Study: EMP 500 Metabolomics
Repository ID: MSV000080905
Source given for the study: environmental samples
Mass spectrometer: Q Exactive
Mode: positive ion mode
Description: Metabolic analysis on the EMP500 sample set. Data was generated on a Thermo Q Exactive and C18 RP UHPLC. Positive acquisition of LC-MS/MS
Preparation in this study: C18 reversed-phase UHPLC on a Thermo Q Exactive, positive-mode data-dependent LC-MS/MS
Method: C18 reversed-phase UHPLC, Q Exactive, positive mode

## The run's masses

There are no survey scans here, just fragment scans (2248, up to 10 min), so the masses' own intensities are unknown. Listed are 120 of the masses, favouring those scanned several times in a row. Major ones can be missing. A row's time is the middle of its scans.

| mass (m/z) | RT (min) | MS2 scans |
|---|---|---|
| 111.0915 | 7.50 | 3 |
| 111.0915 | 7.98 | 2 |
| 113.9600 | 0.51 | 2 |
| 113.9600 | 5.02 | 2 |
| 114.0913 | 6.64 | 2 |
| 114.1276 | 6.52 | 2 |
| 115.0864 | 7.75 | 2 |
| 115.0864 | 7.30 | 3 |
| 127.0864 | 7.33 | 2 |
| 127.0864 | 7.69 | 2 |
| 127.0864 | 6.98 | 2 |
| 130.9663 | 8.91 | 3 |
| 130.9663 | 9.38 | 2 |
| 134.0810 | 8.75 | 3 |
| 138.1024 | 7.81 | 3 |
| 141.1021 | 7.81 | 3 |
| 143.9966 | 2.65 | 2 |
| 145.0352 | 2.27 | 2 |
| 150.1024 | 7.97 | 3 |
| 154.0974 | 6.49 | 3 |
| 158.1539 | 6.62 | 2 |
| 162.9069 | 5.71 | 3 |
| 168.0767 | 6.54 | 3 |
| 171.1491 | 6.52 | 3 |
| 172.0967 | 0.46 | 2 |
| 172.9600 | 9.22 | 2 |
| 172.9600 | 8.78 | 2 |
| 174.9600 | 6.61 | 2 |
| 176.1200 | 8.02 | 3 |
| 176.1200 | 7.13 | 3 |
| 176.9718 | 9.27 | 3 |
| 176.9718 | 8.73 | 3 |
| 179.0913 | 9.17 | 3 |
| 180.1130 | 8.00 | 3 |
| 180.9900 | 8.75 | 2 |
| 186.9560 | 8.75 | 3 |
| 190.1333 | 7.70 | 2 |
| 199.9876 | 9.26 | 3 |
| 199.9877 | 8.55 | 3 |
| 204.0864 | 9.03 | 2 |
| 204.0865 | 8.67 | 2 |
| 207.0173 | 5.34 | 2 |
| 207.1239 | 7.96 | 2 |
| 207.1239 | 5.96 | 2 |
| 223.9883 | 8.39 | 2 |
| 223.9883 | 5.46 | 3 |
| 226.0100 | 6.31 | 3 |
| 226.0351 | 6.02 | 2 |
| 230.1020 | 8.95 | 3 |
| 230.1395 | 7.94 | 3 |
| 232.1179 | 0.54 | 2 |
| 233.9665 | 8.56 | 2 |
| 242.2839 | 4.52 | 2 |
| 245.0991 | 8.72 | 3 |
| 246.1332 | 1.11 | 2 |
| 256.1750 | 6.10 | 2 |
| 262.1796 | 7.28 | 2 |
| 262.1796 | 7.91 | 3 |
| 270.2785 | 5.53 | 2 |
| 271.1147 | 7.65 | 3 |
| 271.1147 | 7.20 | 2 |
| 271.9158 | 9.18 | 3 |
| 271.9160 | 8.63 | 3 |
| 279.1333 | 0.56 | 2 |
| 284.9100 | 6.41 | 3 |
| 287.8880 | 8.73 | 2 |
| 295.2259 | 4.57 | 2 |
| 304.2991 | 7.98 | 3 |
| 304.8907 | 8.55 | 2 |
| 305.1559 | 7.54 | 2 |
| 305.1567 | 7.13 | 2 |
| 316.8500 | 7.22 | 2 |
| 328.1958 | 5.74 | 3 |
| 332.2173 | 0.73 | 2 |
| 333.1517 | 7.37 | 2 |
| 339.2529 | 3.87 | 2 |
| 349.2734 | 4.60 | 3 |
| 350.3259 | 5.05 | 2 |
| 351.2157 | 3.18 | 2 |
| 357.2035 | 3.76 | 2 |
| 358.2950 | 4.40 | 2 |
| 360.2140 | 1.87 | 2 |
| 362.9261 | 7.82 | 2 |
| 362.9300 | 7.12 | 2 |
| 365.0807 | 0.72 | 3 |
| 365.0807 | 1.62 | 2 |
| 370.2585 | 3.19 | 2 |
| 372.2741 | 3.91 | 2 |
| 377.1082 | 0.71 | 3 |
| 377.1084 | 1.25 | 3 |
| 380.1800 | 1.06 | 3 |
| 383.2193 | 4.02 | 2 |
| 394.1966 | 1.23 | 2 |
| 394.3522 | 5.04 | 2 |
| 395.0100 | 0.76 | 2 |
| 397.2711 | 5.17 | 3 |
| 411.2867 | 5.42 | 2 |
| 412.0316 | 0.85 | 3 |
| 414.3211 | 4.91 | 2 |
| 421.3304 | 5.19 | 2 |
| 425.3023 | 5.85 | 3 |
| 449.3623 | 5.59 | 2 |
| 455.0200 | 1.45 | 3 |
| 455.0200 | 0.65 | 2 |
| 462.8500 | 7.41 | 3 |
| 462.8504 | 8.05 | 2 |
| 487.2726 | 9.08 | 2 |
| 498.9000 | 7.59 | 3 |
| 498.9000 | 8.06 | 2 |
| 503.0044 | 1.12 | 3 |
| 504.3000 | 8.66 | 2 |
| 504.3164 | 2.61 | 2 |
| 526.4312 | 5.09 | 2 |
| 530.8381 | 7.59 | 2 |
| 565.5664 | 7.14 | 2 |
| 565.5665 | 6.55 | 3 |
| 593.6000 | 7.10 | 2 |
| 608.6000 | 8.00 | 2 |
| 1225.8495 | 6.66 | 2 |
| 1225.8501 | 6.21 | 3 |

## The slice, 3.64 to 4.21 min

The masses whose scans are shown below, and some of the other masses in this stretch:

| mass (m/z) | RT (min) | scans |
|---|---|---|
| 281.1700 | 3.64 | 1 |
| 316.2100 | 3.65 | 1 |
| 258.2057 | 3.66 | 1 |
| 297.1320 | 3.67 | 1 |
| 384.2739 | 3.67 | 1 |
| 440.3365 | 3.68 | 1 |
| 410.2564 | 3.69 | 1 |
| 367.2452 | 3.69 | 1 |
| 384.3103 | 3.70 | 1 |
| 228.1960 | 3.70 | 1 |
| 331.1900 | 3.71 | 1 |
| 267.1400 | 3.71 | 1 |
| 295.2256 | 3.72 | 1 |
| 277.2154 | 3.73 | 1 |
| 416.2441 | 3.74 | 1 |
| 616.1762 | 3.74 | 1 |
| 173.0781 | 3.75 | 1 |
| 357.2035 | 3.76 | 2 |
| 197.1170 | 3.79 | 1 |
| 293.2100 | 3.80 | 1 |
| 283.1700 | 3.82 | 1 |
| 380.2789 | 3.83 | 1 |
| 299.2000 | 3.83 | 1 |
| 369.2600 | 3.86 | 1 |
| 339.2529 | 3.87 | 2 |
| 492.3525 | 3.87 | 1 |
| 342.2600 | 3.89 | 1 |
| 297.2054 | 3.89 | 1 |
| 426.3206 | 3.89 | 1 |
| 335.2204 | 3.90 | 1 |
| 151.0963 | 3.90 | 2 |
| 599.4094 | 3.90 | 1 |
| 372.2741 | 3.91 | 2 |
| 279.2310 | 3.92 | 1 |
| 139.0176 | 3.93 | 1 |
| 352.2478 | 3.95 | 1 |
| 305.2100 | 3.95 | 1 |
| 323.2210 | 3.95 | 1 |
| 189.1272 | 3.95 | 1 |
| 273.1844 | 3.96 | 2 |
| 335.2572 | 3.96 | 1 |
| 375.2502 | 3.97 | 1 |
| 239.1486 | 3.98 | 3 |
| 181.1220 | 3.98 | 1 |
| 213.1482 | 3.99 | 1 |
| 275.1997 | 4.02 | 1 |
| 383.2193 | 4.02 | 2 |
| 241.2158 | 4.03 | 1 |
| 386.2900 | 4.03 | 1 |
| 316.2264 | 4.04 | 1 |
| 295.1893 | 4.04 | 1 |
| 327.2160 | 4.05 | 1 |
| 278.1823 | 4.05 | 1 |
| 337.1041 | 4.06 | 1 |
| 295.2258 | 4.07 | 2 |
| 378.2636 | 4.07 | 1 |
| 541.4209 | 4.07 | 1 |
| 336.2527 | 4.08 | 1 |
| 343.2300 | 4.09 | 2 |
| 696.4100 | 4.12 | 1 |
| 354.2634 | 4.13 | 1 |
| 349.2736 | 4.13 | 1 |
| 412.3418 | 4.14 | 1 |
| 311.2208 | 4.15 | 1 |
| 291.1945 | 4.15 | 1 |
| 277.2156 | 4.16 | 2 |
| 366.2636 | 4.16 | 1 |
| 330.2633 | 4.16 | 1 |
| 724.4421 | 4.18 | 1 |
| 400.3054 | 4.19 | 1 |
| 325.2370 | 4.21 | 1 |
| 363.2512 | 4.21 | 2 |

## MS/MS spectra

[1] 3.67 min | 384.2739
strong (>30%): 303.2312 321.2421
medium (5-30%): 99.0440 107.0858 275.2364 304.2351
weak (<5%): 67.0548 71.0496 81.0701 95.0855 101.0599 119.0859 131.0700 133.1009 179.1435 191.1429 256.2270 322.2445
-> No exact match. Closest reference: 5-(1,2,4a,5-tetramethyl-7-oxo-3,4,8,8a-tetrahydro-2H-naphthalen-1-yl)-3-methylpentanoic acid, CC1=CC(=O)CC2C1(C)CCC(C)C2(C)CCC(C)CC(=O)O ([M+NH4]+ 338.2690), shifted by +46.0055 (+CH2O2). So [M+NH4]+ of C21H34O5. The formula is firmer than the structure.
Fragment ions:
  67.0548 C5H7+
  81.0701 C6H9+
  95.0855 C7H11+
  101.0599 C5H9O2+
  107.0858 C8H11+
  119.0859 C9H11+
  133.1009 C10H13+
  191.1429 C13H19O+
  275.2364 C19H31O+
  303.2312 C20H31O2+
  321.2421 C20H33O3+ loss of CH5NO2

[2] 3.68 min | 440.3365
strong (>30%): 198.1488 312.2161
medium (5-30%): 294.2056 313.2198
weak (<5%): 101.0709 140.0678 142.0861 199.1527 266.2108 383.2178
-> Composition C25H46NO5+; not identified further. A better scan would help confirm this.
Fragment ions:
  198.1488 C11H20NO2+
  294.2056 C17H28NO3+
  312.2161 C17H30NO4+

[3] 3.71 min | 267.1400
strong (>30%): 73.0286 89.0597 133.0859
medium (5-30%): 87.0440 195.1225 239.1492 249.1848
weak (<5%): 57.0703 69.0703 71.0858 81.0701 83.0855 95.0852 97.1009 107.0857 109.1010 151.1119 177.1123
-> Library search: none. No confident formula. By mass alone: 89.0597 C4H9O2+, 87.0440 C4H7O2+, 73.0286 C3H5O2+.

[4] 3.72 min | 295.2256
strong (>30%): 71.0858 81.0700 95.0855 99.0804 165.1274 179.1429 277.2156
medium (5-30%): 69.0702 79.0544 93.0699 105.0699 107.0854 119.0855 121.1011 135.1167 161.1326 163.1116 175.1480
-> A weak lead: FA 18:3;O, C18H30O3, [M+H]+.
Fragment ions:
  69.0702 C5H9+
  71.0858 C5H11+
  79.0544 C6H7+
  81.0700 C6H9+
  93.0699 C7H9+
  95.0855 C7H11+
  99.0804 C6H11O+
  105.0699 C8H9+
  107.0854 C8H11+
  119.0855 C9H11+
  121.1011 C9H13+
  135.1167 C10H15+
  161.1326 C12H17+
  163.1116 C11H15O+
  165.1274 C11H17O+
  175.1480 C13H19+
  179.1429 C12H19O+
  277.2156 C18H29O2+ loss of H2O

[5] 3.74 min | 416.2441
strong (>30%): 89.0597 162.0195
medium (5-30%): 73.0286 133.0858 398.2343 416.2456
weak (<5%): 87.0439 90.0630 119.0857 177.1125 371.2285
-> Tentative composition C24H34NO5+. A better scan would help confirm this.
Fragment ions:
  73.0286 C3H5O2+
  398.2343 C24H32NO4+ loss of H2O
  416.2456 C24H34NO5+ (precursor)

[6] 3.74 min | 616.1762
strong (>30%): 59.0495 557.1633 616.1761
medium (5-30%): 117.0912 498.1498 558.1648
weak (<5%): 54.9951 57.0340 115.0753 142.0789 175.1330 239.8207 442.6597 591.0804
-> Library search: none. No confident formula. By mass alone: 117.0912 C6H13O2+, 59.0495 C3H7O+.

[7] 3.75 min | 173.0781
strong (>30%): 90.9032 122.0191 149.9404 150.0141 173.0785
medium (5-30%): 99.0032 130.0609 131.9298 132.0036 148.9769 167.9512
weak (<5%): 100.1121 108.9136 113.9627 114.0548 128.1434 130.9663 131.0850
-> Tentative composition C6H14NaO4+. A better scan would help confirm this. Much of the strong signal is not assigned to this ion.

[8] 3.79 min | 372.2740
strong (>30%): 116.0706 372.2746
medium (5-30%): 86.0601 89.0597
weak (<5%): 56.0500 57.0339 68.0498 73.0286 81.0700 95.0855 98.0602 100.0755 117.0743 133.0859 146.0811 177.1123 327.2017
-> Tentative composition C20H38NO5+.
Fragment ions:
  86.0601 C4H8NO+
  116.0706 C5H10NO2+
  372.2746 C20H38NO5+ (precursor)

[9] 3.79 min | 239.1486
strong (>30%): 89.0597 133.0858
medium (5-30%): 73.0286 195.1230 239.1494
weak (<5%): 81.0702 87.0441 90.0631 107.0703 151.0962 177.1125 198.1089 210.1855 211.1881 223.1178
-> Likely pentaethylene glycol, OCCOCCOCCOCCOCCO (C10H22O6, [M+H]+).
Fragment ions:
  73.0286 C3H5O2+
  87.0441 C4H7O2+
  89.0597 C4H9O2+
  107.0703 C4H11O3+
  133.0858 C6H13O3+
  177.1125 C8H17O4+ loss of C2H6O2
  195.1230 C8H19O5+ loss of C2H4O
  239.1494 C10H23O6+ (precursor)
Structure candidates for C10H22O6 [M+H]+, most likely first:
  pentaethylene glycol, OCCOCCOCCOCCOCCO (0.88)
  not listed (0.12)

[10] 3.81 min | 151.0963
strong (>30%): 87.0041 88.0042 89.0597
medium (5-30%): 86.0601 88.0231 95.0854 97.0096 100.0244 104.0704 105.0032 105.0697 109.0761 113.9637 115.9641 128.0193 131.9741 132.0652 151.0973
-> Likely Triethylene glycol, OCCOCCOCCO (C6H14O4, [M+H]+). Much of the strong signal is not assigned to this ion.

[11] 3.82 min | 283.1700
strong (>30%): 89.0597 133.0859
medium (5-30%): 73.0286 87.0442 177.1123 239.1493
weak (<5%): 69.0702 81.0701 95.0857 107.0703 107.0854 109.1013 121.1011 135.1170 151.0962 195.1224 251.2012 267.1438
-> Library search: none. No confident formula. By mass alone: 89.0597 C4H9O2+, 87.0442 C4H7O2+, 73.0286 C3H5O2+.

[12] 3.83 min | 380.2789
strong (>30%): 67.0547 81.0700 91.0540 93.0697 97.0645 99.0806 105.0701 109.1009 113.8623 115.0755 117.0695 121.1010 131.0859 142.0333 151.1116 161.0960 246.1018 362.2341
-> Composition C22H38NO4+; not identified further.
Fragment ions:
  67.0547 C5H7+
  81.0700 C6H9+
  91.0540 C7H7+
  93.0697 C7H9+
  97.0645 C6H9O+
  99.0806 C6H11O+
  105.0701 C8H9+
  109.1009 C8H13+
  115.0755 C6H11O2+
  117.0695 C9H9+
  121.1010 C9H13+
  131.0859 C10H11+
  151.1116 C10H15O+
  161.0960 C11H13O+

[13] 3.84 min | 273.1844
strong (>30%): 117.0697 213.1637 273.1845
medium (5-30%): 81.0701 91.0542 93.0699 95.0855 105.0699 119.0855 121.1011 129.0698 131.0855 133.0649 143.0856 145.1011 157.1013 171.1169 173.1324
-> Composition C18H25O2+; not identified further.
Fragment ions:
  81.0701 C6H9+
  91.0542 C7H7+
  93.0699 C7H9+
  95.0855 C7H11+
  105.0699 C8H9+
  117.0697 C9H9+
  119.0855 C9H11+
  121.1011 C9H13+
  129.0698 C10H9+
  131.0855 C10H11+
  133.0649 C9H9O+
  143.0856 C11H11+
  145.1011 C11H13+
  157.1013 C12H13+
  171.1169 C13H15+
  173.1324 C13H17+
  213.1637 C16H21+ loss of C2H4O2
  273.1845 C18H25O2+ (precursor)

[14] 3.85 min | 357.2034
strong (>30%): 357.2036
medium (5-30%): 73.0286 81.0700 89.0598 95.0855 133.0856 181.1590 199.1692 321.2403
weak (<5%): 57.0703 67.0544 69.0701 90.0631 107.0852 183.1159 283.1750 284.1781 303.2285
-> Ion C20H30NaO4+, likely [M+Na]+ of C20H30O4; structure open.
Fragment ions:
  57.0703 C4H9+
  67.0544 C5H7+
  69.0701 C5H9+
  73.0286 C3H5O2+
  81.0700 C6H9+
  95.0855 C7H11+
  107.0852 C8H11+
  181.1590 C12H21O+
  183.1159 C14H15+
  199.1692 C12H23O2+
  284.1781 C19H24O2+•
  357.2036 C20H30NaO4+ (precursor)

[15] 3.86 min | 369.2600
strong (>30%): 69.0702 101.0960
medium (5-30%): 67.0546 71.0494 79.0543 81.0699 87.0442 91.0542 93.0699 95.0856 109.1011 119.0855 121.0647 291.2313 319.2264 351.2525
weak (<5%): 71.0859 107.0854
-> Composition C21H37O5+; not identified further.
Fragment ions:
  67.0546 C5H7+
  69.0702 C5H9+
  71.0494 C4H7O+
  71.0859 C5H11+
  79.0543 C6H7+
  81.0699 C6H9+
  87.0442 C4H7O2+
  91.0542 C7H7+
  93.0699 C7H9+
  95.0856 C7H11+
  101.0960 C6H13O+
  107.0854 C8H11+
  109.1011 C8H13+
  119.0855 C9H11+
  121.0647 C8H9O+
  291.2313 C19H31O2+ loss of C2H6O3
  319.2264 C20H31O3+
  351.2525 C21H35O4+ loss of H2O

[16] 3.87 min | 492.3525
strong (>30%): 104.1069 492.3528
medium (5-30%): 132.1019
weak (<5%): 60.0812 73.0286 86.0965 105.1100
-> Tentative composition C25H50NO8+.
Fragment ions:
  86.0965 C5H12N+
  104.1069 C5H14NO+
  132.1019 C6H14NO2+
  492.3528 C25H50NO8+ (precursor)

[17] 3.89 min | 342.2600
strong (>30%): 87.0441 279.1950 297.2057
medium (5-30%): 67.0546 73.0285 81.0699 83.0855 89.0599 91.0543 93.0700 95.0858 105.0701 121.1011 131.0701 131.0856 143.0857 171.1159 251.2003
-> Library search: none. No confident formula. By mass alone: 131.0856 C10H11+, 121.1011 C9H13+, 105.0701 C8H9+, 95.0858 C7H11+, 93.0700 C7H9+, 91.0543 C7H7+, 89.0599 C4H9O2+, 87.0441 C4H7O2+, 83.0855 C6H11+, 81.0699 C6H9+, 73.0285 C3H5O2+, 67.0546 C5H7+.

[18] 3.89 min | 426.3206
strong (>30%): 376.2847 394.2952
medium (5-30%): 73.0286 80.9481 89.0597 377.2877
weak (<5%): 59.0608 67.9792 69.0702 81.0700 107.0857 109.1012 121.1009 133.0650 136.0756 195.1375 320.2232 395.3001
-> Ion C24H44NO5+, likely [M+H]+ of C24H43NO5; structure open.
Fragment ions:
  73.0286 C3H5O2+
  376.2847 C23H38NO3+
  394.2952 C23H40NO4+ loss of CH4O

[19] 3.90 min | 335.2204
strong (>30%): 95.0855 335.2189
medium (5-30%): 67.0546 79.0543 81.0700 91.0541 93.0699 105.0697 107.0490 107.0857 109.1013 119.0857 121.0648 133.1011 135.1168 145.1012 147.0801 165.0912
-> C20H30O4, [M+H]+: 7-hydroxy-1,4a-dimethyl-9-oxo-7-propan-2-yl-2,3,4,4b,5,6,10,10a-octahydrophenanthrene-1-carboxylic acid or an isomer (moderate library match). CC(C)C1(O)C=C2C(=O)CC3C(C)(C(=O)O)CCCC3(C)C2CC1 Alternative with the same formula: C=CC1(C)CC(O)C2(CCC3C(C)(C(=O)O)CCCC3(C)C2=O)C1.
Fragment ions:
  67.0546 C5H7+
  79.0543 C6H7+
  81.0700 C6H9+
  91.0541 C7H7+
  93.0699 C7H9+
  95.0855 C7H11+
  105.0697 C8H9+
  107.0490 C7H7O+
  107.0857 C8H11+
  109.1013 C8H13+
  119.0857 C9H11+
  121.0648 C8H9O+
  133.1011 C10H13+
  145.1012 C11H13+
  147.0801 C10H11O+
  335.2189 C20H31O4+ (precursor)

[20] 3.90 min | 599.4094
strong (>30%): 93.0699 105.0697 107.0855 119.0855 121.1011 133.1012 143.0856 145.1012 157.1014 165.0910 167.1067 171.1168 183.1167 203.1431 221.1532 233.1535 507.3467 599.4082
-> Composition C40H55O4+; not identified further. Class: Prenol lipids.
Fragment ions:
  93.0699 C7H9+
  105.0697 C8H9+
  107.0855 C8H11+
  119.0855 C9H11+
  121.1011 C9H13+
  133.1012 C10H13+
  143.0856 C11H11+
  145.1012 C11H13+
  157.1014 C12H13+
  165.0910 C10H13O2+
  167.1067 C10H15O2+
  171.1168 C13H15+
  183.1167 C14H15+
  203.1431 C14H19O+
  221.1532 C14H21O2+
  233.1535 C15H21O2+
  507.3467 C33H47O4+ loss of C7H8
  599.4082 C40H55O4+ (precursor)

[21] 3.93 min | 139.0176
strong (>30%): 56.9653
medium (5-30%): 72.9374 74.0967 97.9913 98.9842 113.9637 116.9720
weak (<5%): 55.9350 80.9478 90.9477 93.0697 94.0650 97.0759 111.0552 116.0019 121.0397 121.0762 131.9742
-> Likely inorganic or metal-containing ion.

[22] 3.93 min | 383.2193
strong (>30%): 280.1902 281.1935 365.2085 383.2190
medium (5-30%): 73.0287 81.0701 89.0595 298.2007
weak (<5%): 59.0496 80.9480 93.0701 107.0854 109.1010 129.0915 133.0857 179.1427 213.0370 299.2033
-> Tentative composition C22H32NaO4+. A better scan would help confirm this.

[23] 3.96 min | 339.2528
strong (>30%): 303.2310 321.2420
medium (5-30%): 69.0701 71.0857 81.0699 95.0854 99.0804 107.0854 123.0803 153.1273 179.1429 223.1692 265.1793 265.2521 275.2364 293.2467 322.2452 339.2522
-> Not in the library, but it fragments like FA 18:2;O offset by +42.0106 = +C2H2O. Likely C20H34O4, observed as [M+H]+. The link is tentative.
Fragment ions:
  81.0699 C6H9+
  95.0854 C7H11+
  99.0804 C6H11O+
  107.0854 C8H11+
  123.0803 C8H11O+
  153.1273 C10H17O+
  179.1429 C12H19O+
  223.1692 C14H23O2+
  265.1793 C16H25O3+ loss of C4H10O
  275.2364 C19H31O+ loss of CH2O2 + H2O
  293.2467 C19H33O2+ loss of CH2O2
  303.2310 C20H31O2+ loss of 2 H2O
  321.2420 C20H33O3+ loss of H2O
  339.2522 C20H35O4+ (precursor)

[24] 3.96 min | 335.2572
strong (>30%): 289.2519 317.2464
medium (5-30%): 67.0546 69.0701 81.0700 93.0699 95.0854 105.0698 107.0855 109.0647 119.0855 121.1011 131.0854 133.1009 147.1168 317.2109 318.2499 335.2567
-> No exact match. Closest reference: FA 18:2;O3 ([M+H-2H2O]+ 293.2111), shifted by +42.0470 (+C3H6). Ion formula C21H35O3+. Most simply C3H6 more (longer chain), position undetermined. The scaffold is a hypothesis.
Fragment ions:
  67.0546 C5H7+
  69.0701 C5H9+
  81.0700 C6H9+
  93.0699 C7H9+
  95.0854 C7H11+
  105.0698 C8H9+
  107.0855 C8H11+
  109.0647 C7H9O+
  119.0855 C9H11+
  121.1011 C9H13+
  131.0854 C10H11+
  133.1009 C10H13+
  147.1168 C11H15+
  289.2519 C20H33O+ loss of CH2O2
  317.2464 C21H33O2+ loss of H2O
  335.2567 C21H35O3+ (precursor)

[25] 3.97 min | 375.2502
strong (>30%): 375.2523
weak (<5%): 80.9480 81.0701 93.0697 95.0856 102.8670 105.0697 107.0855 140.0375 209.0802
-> Tentative composition C23H35O4+. A better scan would help confirm this.
Fragment ions:
  81.0701 C6H9+
  93.0697 C7H9+
  95.0856 C7H11+
  105.0697 C8H9+
  107.0855 C8H11+
  209.0802 C11H13O4+
  375.2523 C23H35O4+ (precursor)

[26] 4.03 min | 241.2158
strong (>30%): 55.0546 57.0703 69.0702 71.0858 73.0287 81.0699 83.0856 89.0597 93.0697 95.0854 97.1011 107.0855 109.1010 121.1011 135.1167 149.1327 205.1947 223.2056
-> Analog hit: 16-hydroxypalmitic acid | O=C(O)CCCCCCCCCCCCCCCO | [M+H-H2O]+ | delta -14.0157 | -CH2. Ion formula C15H29O2+. The formula is firmer than the structure.
Fragment ions:
  55.0546 C4H7+
  57.0703 C4H9+
  69.0702 C5H9+
  71.0858 C5H11+
  81.0699 C6H9+
  83.0856 C6H11+
  93.0697 C7H9+
  95.0854 C7H11+
  97.1011 C7H13+
  107.0855 C8H11+
  109.1010 C8H13+
  121.1011 C9H13+
  205.1947 C15H25+ loss of 2 H2O
  223.2056 C15H27O+ loss of H2O

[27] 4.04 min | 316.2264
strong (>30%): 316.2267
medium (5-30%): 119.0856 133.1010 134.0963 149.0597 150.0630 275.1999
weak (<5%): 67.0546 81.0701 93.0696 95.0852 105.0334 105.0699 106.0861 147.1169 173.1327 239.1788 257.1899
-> Composition C20H30NO2+; not identified further.
Fragment ions:
  67.0546 C5H7+
  81.0701 C6H9+
  93.0696 C7H9+
  95.0852 C7H11+
  105.0334 C7H5O+
  105.0699 C8H9+
  106.0861 C4H12NO2+
  119.0856 C9H11+
  133.1010 C10H13+
  134.0963 C9H12N+
  147.1169 C11H15+
  149.0597 C9H9O2+
  173.1327 C13H17+
  239.1788 C18H23+ loss of C2H7NO2
  257.1899 C18H25O+ loss of C2H5NO
  275.1999 C18H27O2+ loss of C2H3N
  316.2267 C20H30NO2+ (precursor)

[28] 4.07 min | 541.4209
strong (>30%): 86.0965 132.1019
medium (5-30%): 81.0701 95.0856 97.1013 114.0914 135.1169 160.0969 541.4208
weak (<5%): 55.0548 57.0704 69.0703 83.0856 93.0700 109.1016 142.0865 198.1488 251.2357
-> Tentative composition C30H57N2O6+.
Fragment ions:
  69.0703 C5H9+
  81.0701 C6H9+
  83.0856 C6H11+
  86.0965 C5H12N+
  95.0856 C7H11+
  97.1013 C7H13+
  114.0914 C6H12NO+
  132.1019 C6H14NO2+
  135.1169 C10H15+
  142.0865 C7H12NO2+
  160.0969 C7H14NO3+
  541.4208 C30H57N2O6+ (precursor)

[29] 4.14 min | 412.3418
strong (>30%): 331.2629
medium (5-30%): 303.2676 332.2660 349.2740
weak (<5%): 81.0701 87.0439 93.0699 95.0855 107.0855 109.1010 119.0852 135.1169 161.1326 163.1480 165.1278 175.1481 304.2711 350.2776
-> Ion C24H46NO4+, likely [M+NH4]+ of C24H42O4; structure open.
Fragment ions:
  303.2676 C21H35O+
  331.2629 C22H35O2+
  349.2740 C22H37O3+

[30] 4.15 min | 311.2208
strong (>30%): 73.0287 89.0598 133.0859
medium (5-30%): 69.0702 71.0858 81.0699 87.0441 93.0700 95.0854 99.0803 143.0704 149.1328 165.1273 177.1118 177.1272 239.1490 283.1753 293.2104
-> Tentative composition C18H31O4+. A better scan would help confirm this.
Fragment ions:
  69.0702 C5H9+
  71.0858 C5H11+
  73.0287 C3H5O2+
  81.0699 C6H9+
  87.0441 C4H7O2+
  93.0700 C7H9+
  95.0854 C7H11+
  99.0803 C6H11O+
  143.0704 C7H11O3+
  149.1328 C11H17+
  165.1273 C11H17O+
  177.1272 C12H17O+
  293.2104 C18H29O3+ loss of H2O

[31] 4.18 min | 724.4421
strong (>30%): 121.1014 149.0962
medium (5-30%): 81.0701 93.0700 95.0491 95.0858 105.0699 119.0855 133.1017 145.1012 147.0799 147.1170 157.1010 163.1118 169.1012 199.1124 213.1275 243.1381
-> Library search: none. Tentative formulas, best first: C42H62NO9+ 0.17. By mass alone: 169.1012 C13H13+, 157.1010 C12H13+, 149.0962 C10H13O+, 147.1170 C11H15+, 145.1012 C11H13+, 133.1017 C10H13+, 121.1014 C9H13+, 119.0855 C9H11+, 105.0699 C8H9+, 95.0858 C7H11+, 93.0700 C7H9+, 81.0701 C6H9+.

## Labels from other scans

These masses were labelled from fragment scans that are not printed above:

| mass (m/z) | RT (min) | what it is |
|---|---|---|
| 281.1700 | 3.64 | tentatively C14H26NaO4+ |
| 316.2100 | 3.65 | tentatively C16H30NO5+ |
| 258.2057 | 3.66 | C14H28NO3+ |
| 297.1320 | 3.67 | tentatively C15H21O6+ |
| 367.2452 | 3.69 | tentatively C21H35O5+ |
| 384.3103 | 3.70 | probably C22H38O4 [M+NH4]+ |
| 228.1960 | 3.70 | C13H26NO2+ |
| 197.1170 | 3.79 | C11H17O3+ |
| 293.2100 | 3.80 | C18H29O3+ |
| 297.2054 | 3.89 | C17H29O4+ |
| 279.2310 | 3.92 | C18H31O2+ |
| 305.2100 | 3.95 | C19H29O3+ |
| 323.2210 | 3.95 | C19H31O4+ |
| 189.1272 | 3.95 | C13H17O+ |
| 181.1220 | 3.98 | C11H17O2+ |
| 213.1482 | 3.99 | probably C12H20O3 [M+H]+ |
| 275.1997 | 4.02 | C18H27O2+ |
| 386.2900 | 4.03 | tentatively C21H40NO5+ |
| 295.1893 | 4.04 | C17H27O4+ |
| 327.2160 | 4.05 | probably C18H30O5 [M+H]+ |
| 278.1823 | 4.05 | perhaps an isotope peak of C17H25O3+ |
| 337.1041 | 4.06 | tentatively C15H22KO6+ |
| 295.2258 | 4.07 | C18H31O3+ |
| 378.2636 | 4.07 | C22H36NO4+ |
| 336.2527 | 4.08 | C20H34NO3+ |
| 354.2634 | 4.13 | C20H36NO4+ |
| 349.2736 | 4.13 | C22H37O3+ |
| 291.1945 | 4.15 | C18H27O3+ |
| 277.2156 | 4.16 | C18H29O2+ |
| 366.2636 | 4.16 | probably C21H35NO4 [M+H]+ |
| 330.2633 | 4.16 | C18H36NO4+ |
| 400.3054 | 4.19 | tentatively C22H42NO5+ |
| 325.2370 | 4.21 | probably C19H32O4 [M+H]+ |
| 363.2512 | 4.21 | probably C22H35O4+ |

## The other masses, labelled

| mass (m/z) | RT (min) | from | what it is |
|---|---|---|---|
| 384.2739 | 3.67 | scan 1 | probably C21H34O5 [M+NH4]+ |
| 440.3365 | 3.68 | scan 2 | probably C25H46NO5+ |
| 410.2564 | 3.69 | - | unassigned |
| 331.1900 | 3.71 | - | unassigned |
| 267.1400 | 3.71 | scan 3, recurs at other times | unassigned (perhaps background, or a peak's tail) |
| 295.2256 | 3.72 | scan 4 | tentatively FA 18:3;O, C18H30O3 [M+H]+ |
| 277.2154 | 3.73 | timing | probably [M+H-H2O]+ of the molecule that gives 295.2256 (tentatively FA 18:3;O) |
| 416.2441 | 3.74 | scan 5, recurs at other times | tentatively C24H34NO5+ (perhaps background, or a peak's tail) |
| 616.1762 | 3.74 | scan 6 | unassigned |
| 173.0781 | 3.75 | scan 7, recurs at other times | tentatively C6H14NaO4+ (the spectrum may be mixed) (perhaps background, or a peak's tail) |
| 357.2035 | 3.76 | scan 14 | probably C20H30O4 [M+Na]+ |
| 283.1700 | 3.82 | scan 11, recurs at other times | unassigned (perhaps background, or a peak's tail) |
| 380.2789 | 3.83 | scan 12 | C22H38NO4+ |
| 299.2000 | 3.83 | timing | probably [M+H-2H2O]+ of the molecule that gives 335.2204 (C20H30O4) |
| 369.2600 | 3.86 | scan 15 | C21H37O5+ |
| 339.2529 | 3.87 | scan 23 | probably C20H34O4 [M+H]+ |
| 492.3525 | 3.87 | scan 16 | tentatively C25H50NO8+ |
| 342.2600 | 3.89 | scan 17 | unassigned |
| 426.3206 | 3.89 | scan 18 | probably C24H43NO5 [M+H]+ |
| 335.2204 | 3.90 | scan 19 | tentatively 7-hydroxy-1,4a-dimethyl-9-oxo-7-propan-2-yl-2,3,4,4b,5,6,10,10a-octahydrophenanthrene-1-carboxylic acid or an isomer, C20H30O4 [M+H]+ |
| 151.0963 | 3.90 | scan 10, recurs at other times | likely Triethylene glycol, C6H14O4 [M+H]+ (the spectrum may be mixed), usually a lab contaminant (perhaps background, or a peak's tail) |
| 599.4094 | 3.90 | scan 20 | C40H55O4+ |
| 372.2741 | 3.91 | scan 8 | tentatively C20H38NO5+ |
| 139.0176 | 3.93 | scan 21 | probably an inorganic or metal-containing ion |
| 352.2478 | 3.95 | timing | probably [M+NH4]+ of the molecule that gives 335.2204 (C20H30O4) |
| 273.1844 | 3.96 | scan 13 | C18H25O2+ |
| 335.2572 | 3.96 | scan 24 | C21H35O3+ |
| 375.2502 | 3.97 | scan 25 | tentatively C23H35O4+ |
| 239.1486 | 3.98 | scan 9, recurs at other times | likely pentaethylene glycol, C10H22O6 [M+H]+, usually a lab contaminant (perhaps background, or a peak's tail) |
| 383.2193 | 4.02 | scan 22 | tentatively C22H32NaO4+ |
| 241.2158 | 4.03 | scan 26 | C15H29O2+ |
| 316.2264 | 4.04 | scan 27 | C20H30NO2+ |
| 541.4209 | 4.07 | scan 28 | tentatively C30H57N2O6+ |
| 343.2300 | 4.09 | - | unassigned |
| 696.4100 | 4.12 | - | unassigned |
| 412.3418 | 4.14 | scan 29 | probably C24H42O4 [M+NH4]+ |
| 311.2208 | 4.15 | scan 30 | tentatively C18H31O4+ |
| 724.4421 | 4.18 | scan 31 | unassigned |

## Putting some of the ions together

- At 3.72 min, 2 masses probably come from one molecule, tentatively FA 18:3;O (C18H30O3): 295.2256 [M+H]+ and 277.2154 [M+H-H2O]+.
- At 3.90 min, 3 masses probably come from one molecule, tentatively 7-hydroxy-1,4a-dimethyl-9-oxo-7-propan-2-yl-2,3,4,4b,5,6,10,10a-octahydrophenanthrene-1-carboxylic acid or an isomer (C20H30O4): 335.2204 [M+H]+, 352.2478 [M+NH4]+ and 299.2000 [M+H-2H2O]+.